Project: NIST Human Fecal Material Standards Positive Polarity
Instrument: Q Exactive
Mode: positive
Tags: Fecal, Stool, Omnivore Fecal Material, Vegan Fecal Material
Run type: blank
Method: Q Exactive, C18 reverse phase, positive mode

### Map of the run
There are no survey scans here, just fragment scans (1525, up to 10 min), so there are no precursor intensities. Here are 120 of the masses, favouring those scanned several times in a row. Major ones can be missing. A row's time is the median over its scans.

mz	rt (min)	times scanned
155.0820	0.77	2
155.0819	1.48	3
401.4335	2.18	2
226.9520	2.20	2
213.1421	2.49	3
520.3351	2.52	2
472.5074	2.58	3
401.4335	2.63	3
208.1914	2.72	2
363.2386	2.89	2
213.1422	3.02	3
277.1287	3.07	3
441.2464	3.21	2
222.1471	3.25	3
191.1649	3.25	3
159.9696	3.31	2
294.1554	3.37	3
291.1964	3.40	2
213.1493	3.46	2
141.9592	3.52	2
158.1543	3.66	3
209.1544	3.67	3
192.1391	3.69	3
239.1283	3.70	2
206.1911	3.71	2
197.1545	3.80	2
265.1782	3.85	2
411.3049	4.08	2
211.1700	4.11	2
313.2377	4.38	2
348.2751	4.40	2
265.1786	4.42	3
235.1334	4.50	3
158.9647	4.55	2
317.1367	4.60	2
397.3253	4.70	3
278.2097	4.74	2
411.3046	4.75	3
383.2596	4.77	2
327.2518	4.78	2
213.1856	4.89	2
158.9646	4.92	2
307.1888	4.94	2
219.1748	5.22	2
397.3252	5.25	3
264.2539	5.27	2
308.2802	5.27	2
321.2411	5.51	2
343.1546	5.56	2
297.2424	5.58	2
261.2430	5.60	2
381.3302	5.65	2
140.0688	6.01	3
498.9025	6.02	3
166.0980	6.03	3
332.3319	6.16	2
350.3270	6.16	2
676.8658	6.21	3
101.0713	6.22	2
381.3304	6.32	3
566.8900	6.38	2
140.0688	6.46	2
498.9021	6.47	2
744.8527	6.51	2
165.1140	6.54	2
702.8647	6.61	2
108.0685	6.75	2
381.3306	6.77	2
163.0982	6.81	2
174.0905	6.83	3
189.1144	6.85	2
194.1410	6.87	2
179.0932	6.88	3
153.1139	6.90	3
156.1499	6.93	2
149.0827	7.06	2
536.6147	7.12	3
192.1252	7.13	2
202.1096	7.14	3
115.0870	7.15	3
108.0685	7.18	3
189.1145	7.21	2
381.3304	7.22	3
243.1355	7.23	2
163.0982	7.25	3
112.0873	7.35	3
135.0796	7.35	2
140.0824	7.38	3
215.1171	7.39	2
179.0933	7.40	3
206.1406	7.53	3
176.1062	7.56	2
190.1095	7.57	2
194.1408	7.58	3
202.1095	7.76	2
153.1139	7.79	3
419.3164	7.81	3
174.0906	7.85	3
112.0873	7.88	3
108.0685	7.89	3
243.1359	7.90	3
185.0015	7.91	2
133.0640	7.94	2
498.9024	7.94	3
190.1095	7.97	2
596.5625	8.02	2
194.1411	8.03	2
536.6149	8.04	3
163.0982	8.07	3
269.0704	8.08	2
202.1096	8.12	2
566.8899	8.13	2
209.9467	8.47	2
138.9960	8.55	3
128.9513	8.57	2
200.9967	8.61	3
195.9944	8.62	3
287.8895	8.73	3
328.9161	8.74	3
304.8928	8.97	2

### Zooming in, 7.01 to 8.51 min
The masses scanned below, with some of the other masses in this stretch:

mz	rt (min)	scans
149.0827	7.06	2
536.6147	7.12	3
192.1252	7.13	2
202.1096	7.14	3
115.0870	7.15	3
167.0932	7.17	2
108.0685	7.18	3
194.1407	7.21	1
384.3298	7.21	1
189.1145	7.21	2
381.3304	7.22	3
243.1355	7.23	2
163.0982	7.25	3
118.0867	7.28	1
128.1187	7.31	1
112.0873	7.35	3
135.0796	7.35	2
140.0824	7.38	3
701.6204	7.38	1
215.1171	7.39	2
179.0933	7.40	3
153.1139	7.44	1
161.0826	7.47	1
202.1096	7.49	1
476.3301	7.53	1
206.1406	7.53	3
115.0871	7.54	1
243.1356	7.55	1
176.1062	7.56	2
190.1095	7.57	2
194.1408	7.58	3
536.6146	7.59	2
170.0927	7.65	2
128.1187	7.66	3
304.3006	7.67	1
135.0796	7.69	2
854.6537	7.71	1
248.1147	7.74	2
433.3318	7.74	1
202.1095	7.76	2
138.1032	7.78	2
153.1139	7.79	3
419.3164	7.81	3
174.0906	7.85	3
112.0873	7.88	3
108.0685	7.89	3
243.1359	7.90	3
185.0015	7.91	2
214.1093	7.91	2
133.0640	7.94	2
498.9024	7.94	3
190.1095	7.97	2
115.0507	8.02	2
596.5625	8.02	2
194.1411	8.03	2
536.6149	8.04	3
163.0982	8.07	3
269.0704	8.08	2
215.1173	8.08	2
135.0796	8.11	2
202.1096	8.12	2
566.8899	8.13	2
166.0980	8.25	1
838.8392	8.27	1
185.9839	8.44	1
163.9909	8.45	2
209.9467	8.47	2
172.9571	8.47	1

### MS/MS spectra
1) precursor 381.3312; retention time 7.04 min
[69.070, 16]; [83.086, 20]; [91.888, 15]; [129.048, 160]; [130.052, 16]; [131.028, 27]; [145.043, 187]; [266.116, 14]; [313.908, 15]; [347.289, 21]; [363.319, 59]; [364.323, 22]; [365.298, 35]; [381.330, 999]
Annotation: Low-mass fragments fit 83.086 C6H11+, 69.070 C5H9+. No confident formula. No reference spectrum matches.

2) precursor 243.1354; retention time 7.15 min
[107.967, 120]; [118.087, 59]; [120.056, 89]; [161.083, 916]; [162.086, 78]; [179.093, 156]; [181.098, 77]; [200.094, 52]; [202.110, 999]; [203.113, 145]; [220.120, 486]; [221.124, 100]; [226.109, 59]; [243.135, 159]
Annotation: Ion formula C12H15N6+; adduct and structure open. This ion alone may not settle the call. Estimated probability 0.97.
Fragment ions:
  120.056: C6H6N3+
  161.083: C8H9N4+
  200.094: C10H10N5+
  202.110: C10H12N5+
  226.109: C12H12N5+
  243.135: C12H15N6+ precursor

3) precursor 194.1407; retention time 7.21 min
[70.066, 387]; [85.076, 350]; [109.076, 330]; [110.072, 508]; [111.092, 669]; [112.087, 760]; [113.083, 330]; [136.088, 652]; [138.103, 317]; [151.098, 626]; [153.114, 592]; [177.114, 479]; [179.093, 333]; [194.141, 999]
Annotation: Ion formula C9H16N5+; adduct and structure open. Estimated probability 0.99.
Fragment ions:
  70.066: C4H8N+
  85.076: C4H9N2+
  109.076: C6H9N2+
  110.072: C5H8N3+
  111.092: C6H11N2+
  112.087: C5H10N3+
  113.083: C4H9N4+
  136.088: C7H10N3+
  138.103: C7H12N3+
  151.098: C7H11N4+
  153.114: C7H13N4+
  194.141: C9H16N5+ precursor

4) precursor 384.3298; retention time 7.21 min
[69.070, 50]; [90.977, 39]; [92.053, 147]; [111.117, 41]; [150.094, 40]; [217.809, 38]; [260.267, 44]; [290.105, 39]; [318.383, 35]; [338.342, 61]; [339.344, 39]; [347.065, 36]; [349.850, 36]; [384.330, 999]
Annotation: Low-mass fragments fit 111.117 C8H15+, 69.070 C5H9+. No confident formula. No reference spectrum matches.

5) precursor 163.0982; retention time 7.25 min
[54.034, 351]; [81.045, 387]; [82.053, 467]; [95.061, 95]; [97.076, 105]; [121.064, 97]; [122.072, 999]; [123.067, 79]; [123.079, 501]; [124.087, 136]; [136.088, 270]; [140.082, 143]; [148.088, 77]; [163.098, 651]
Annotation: Ion formula C8H11N4+; adduct and structure open. Estimated probability 1.00.
Fragment ions:
  54.034: C3H4N+
  81.045: C4H5N2+
  95.061: C5H7N2+
  97.076: C5H9N2+
  122.072: C6H8N3+
  123.067: C5H7N4+
  123.079: C6H9N3+•
  124.087: C6H10N3+
  136.088: C7H10N3+
  163.098: C8H11N4+ precursor

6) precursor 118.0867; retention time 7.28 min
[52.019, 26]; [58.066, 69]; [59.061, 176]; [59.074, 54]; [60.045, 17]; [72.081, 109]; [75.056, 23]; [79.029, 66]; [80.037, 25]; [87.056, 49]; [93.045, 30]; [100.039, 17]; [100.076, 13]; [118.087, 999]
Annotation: Ion formula C5H12NO2+; adduct and structure open.

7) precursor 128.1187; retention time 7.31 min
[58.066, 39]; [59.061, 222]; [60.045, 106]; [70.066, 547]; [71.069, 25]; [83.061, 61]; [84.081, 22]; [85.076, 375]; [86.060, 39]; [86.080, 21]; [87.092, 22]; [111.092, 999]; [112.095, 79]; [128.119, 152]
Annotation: Ion formula C6H14N3+; adduct and structure open. Estimated probability 1.00.
Structure candidates for C6H13N3 [M+H]+, most likely first:
  2-(2-methyl-4,5-dihydroimidazol-1-yl)ethanamine, CC1=NCCN1CCN, p=0.10
  none of these, p=0.90
Fragment ions:
  59.061: C2H7N2+
  70.066: C4H8N+
  83.061: C4H7N2+
  85.076: C4H9N2+
  111.092: C6H11N2+
  128.119: C6H14N3+ precursor

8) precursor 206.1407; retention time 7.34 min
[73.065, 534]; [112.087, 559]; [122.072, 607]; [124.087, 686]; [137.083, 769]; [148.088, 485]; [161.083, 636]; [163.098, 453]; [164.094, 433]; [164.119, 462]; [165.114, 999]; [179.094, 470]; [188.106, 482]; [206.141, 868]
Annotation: Ion formula probably C10H16N5+. Estimated probability 0.68.
Fragment ions:
  112.087: C5H10N3+
  122.072: C6H8N3+
  124.087: C6H10N3+
  137.083: C6H9N4+
  148.088: C8H10N3+
  161.083: C8H9N4+
  163.098: C8H11N4+
  164.094: C7H10N5+
  164.119: C9H14N3+
  165.114: C8H13N4+
  188.106: C10H12N4+•
  206.141: C10H16N5+ precursor

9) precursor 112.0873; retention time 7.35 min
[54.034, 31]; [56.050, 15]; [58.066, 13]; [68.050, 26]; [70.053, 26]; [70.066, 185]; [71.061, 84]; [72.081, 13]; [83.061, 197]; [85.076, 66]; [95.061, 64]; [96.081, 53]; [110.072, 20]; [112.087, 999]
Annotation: Ion formula C5H10N3+; adduct and structure open. Estimated probability 1.00.
Fragment ions:
  54.034: C3H4N+
  56.050: C3H6N+
  58.066: C3H8N+
  68.050: C4H6N+
  70.066: C4H8N+
  71.061: C3H7N2+
  72.081: C4H10N+
  83.061: C4H7N2+
  85.076: C4H9N2+
  95.061: C5H7N2+
  112.087: C5H10N3+ precursor

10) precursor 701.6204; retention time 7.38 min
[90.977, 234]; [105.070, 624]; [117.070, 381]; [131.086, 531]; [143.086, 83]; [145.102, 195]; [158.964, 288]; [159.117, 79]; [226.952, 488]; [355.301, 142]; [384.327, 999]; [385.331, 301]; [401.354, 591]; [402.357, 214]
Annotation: Low-mass fragments fit 159.117 C12H15+, 145.102 C11H13+, 143.086 C11H11+, 131.086 C10H11+, 117.070 C9H9+, 105.070 C8H9+. Candidate ion formulas, none certain: C44H81N2O4+ 0.10. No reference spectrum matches.

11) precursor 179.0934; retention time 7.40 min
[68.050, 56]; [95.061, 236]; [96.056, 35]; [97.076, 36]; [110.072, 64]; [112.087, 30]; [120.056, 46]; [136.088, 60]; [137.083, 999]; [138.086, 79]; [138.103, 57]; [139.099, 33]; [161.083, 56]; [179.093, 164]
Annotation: Ion formula C8H11N4O+; adduct and structure open. Estimated probability 0.96.
Fragment ions:
  68.050: C4H6N+
  95.061: C5H7N2+
  110.072: C5H8N3+
  120.056: C6H6N3+
  136.088: C7H10N3+
  137.083: C6H9N4+
  161.083: C8H9N4+
  179.093: C8H11N4O+ precursor

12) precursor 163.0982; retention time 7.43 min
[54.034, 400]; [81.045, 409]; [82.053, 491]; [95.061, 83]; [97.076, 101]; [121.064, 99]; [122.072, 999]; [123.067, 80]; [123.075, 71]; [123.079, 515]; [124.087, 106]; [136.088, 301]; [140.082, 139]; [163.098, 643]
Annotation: Ion formula C8H11N4+; adduct and structure open. Estimated probability 1.00.
Fragment ions:
  54.034: C3H4N+
  81.045: C4H5N2+
  95.061: C5H7N2+
  97.076: C5H9N2+
  122.072: C6H8N3+
  123.067: C5H7N4+
  123.079: C6H9N3+•
  124.087: C6H10N3+
  136.088: C7H10N3+
  163.098: C8H11N4+ precursor

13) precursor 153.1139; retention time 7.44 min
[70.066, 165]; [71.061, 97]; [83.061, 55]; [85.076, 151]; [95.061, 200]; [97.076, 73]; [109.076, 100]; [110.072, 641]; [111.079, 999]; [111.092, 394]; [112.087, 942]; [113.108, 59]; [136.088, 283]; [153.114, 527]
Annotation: Ion formula C7H13N4+; adduct and structure open. Estimated probability 1.00.
Fragment ions:
  70.066: C4H8N+
  71.061: C3H7N2+
  83.061: C4H7N2+
  85.076: C4H9N2+
  95.061: C5H7N2+
  97.076: C5H9N2+
  109.076: C6H9N2+
  110.072: C5H8N3+
  111.092: C6H11N2+
  112.087: C5H10N3+
  113.108: C6H13N2+
  136.088: C7H10N3+
  153.114: C7H13N4+ precursor

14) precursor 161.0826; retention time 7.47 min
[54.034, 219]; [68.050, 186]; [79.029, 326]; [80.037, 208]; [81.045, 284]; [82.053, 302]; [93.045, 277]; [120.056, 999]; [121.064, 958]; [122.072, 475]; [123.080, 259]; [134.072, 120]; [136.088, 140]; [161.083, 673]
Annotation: Ion formula C8H9N4+; adduct and structure open. Estimated probability 1.00.
Fragment ions:
  54.034: C3H4N+
  68.050: C4H6N+
  79.029: C4H3N2+
  80.037: C4H4N2+•
  81.045: C4H5N2+
  93.045: C5H5N2+
  120.056: C6H6N3+
  121.064: C6H7N3+•
  122.072: C6H8N3+
  134.072: C7H8N3+
  161.083: C8H9N4+ precursor

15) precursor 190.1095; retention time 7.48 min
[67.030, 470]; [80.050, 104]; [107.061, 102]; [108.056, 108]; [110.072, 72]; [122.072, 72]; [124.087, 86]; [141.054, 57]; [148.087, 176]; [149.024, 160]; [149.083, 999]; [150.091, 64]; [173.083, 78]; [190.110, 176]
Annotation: Ion formula C9H12N5+; adduct and structure open. Estimated probability 0.99.
Fragment ions:
  67.030: C3H3N2+
  80.050: C5H6N+
  107.061: C6H7N2+
  108.056: C5H6N3+
  110.072: C5H8N3+
  122.072: C6H8N3+
  124.087: C6H10N3+
  148.087: C8H10N3+
  149.083: C7H9N4+
  173.083: C9H9N4+
  190.110: C9H12N5+ precursor

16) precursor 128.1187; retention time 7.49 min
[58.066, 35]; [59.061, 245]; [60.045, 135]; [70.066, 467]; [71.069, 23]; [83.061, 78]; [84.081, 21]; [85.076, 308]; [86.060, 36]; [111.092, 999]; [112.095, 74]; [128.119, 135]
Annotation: Ion formula C6H14N3+; adduct and structure open. Estimated probability 1.00.
Structure candidates for C6H13N3 [M+H]+, most likely first:
  2-(2-methyl-4,5-dihydroimidazol-1-yl)ethanamine, CC1=NCCN1CCN, p=0.10
  none of these, p=0.90
Fragment ions:
  59.061: C2H7N2+
  70.066: C4H8N+
  83.061: C4H7N2+
  85.076: C4H9N2+
  111.092: C6H11N2+
  128.119: C6H14N3+ precursor

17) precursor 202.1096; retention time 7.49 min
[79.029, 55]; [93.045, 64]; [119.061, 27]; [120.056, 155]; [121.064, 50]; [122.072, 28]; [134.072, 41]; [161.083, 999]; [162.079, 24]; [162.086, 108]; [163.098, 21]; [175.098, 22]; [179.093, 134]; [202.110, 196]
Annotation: Ion formula C10H12N5+; adduct and structure open. Estimated probability 0.99.
Fragment ions:
  79.029: C4H3N2+
  93.045: C5H5N2+
  120.056: C6H6N3+
  134.072: C7H8N3+
  161.083: C8H9N4+
  202.110: C10H12N5+ precursor

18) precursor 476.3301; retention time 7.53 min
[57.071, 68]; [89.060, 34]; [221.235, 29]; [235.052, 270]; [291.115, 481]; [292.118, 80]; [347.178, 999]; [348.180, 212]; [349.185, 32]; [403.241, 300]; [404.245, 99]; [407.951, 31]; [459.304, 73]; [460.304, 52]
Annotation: [M+NH4]+ of C28H43O3P; best candidate, uncertain: bis(2,4-ditert-butylphenyl) hydrogen phosphite, CC(C)(C)c1ccc(OP(O)Oc2ccc(C(C)(C)C)cc2C(C)(C)C)c(C(C)(C)C)c1. Estimated probability 0.59.
Structure candidates for C28H43O3P [M+NH4]+, most likely first:
  bis(2,4-ditert-butylphenyl) hydrogen phosphite, CC(C)(C)c1ccc(OP(O)Oc2ccc(C(C)(C)C)cc2C(C)(C)C)c(C(C)(C)C)c1, p=0.59
  none of these, p=0.41
Fragment ions:
  57.071: C4H9+
  235.052: C12H12O3P+
  291.115: C16H20O3P+
  347.178: C20H28O3P+
  403.241: C24H36O3P+
  459.304: C28H44O3P+

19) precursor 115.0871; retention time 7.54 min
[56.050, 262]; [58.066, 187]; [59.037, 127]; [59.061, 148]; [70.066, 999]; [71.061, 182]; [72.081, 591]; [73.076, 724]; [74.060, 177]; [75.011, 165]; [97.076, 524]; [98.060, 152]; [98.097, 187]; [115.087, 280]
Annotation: Likely formula C5H10N2O ([M+H]+, ion C5H11N2O+). Estimated probability 0.91.
Fragment ions:
  56.050: C3H6N+
  58.066: C3H8N+
  59.061: C2H7N2+
  70.066: C4H8N+
  71.061: C3H7N2+
  72.081: C4H10N+
  73.076: C3H9N2+
  74.060: C3H8NO+
  97.076: C5H9N2+
  98.060: C5H8NO+
  115.087: C5H11N2O+ precursor

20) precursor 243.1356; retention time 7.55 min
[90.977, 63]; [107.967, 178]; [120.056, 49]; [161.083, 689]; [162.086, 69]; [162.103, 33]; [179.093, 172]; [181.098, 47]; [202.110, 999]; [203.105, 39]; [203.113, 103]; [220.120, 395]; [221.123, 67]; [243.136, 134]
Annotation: Ion formula C12H15N6+; adduct and structure open. This ion alone may not settle the call. Estimated probability 0.97.
Fragment ions:
  120.056: C6H6N3+
  161.083: C8H9N4+
  202.110: C10H12N5+
  243.136: C12H15N6+ precursor

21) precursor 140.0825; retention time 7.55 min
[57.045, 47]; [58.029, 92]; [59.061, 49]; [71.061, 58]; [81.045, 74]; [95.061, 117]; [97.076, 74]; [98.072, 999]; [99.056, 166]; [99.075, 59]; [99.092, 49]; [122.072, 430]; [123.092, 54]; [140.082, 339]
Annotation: Likely formula C6H9N3O ([M+H]+, ion C6H10N3O+). Estimated probability 0.95. Likely class: Organonitrogen compounds.
Fragment ions:
  57.045: C2H5N2+
  58.029: C2H4NO+
  59.061: C2H7N2+
  71.061: C3H7N2+
  81.045: C4H5N2+
  95.061: C5H7N2+
  97.076: C5H9N2+
  98.072: C4H8N3+
  99.056: C4H7N2O+
  122.072: C6H8N3+
  140.082: C6H10N3O+ precursor

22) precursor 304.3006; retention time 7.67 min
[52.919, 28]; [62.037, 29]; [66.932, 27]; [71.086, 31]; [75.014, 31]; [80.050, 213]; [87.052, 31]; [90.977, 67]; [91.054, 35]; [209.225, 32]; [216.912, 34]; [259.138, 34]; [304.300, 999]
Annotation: Ion formula C21H38N+; adduct and structure open.

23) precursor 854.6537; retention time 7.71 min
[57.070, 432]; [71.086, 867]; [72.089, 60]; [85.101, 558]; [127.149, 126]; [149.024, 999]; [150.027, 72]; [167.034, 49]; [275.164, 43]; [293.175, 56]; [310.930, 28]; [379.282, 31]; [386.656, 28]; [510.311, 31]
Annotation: Likely formula C26H42O4 ([2M+NH4]+, ion C52H88NO8+). Estimated probability 0.81. Likely class: Benzene and substituted derivatives. This ion alone may not settle the call.
Fragment ions:
  57.070: C4H9+
  71.086: C5H11+
  85.101: C6H13+
  127.149: C9H19+
  149.024: C8H5O3+
  167.034: C8H7O4+
  275.164: C17H23O3+
  293.175: C17H25O4+

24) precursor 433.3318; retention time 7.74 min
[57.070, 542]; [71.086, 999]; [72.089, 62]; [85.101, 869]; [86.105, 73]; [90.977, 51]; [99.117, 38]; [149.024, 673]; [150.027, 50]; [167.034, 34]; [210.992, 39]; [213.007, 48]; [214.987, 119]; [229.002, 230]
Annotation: Tentatively CCCCCCCCCCOC(=O)c1ccccc1C(=O)OCCC(C)CC(C)(C)C or a related isomer (C27H44O4, [M+H]+). Estimated probability 0.52.
Fragment ions:
  57.070: C4H9+
  71.086: C5H11+
  85.101: C6H13+
  149.024: C8H5O3+

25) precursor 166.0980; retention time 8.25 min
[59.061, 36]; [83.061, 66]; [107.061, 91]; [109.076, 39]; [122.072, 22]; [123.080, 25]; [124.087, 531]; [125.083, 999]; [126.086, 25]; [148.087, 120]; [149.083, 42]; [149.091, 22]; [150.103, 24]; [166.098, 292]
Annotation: Likely formula C8H11N3O ([M+H]+, ion C8H12N3O+).

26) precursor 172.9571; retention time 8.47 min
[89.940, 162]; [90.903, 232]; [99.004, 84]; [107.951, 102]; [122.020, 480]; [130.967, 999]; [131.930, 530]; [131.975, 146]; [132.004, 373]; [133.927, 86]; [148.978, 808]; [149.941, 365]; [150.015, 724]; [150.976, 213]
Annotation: Likely inorganic or metal-containing ion. Estimated probability 0.80.

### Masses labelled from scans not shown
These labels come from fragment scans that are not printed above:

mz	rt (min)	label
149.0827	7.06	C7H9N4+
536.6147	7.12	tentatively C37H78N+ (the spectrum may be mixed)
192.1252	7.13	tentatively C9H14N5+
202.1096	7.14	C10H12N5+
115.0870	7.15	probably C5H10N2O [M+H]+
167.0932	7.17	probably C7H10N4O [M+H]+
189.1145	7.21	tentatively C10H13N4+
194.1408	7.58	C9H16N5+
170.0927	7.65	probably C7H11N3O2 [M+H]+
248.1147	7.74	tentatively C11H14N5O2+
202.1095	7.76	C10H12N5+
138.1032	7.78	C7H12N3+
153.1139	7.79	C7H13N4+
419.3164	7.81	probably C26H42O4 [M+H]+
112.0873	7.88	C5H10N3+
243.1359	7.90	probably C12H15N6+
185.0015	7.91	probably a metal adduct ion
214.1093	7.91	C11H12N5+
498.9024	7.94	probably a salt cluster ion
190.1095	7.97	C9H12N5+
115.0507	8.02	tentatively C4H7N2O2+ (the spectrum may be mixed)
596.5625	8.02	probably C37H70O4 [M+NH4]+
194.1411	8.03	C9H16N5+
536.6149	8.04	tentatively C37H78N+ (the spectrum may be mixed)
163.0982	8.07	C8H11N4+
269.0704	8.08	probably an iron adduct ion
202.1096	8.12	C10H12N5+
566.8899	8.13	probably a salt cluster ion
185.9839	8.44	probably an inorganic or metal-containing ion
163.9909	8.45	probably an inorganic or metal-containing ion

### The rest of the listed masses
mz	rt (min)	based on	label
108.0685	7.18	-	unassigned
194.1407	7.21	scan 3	C9H16N5+
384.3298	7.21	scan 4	unassigned
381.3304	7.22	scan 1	unassigned
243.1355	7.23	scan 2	probably C12H15N6+
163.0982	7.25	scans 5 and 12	C8H11N4+
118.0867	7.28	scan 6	probably C5H12NO2+
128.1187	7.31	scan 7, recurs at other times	C6H14N3+ (perhaps background, or a peak's tail)
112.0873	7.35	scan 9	C5H10N3+
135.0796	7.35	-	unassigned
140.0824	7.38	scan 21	probably C6H9N3O [M+H]+
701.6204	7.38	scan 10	unassigned
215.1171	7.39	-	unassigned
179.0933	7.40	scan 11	C8H11N4O+
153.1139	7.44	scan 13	C7H13N4+
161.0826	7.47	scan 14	C8H9N4+
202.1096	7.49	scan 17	C10H12N5+
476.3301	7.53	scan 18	tentatively bis(2,4-ditert-butylphenyl) hydrogen phosphite, C28H43O3P [M+NH4]+, usually a lab contaminant
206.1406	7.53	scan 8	tentatively C10H16N5+
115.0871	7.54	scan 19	probably C5H10N2O [M+H]+
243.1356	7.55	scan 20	probably C12H15N6+
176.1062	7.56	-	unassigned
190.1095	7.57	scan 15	C9H12N5+
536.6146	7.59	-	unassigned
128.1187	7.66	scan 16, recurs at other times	C6H14N3+ (perhaps background, or a peak's tail)
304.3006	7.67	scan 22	probably C21H38N+
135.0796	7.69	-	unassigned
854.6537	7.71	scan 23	probably C26H42O4 [2M+NH4]+
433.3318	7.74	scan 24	tentatively CCCCCCCCCCOC(=O)c1ccccc1C(=O)OCCC(C)CC(C)(C)C or an isomer, C27H44O4 [M+H]+, usually a lab contaminant
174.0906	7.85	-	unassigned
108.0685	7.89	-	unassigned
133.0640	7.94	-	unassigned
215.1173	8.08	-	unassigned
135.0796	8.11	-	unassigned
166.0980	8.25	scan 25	probably C8H11N3O [M+H]+
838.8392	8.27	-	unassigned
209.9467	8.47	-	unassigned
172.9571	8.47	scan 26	probably an inorganic or metal-containing ion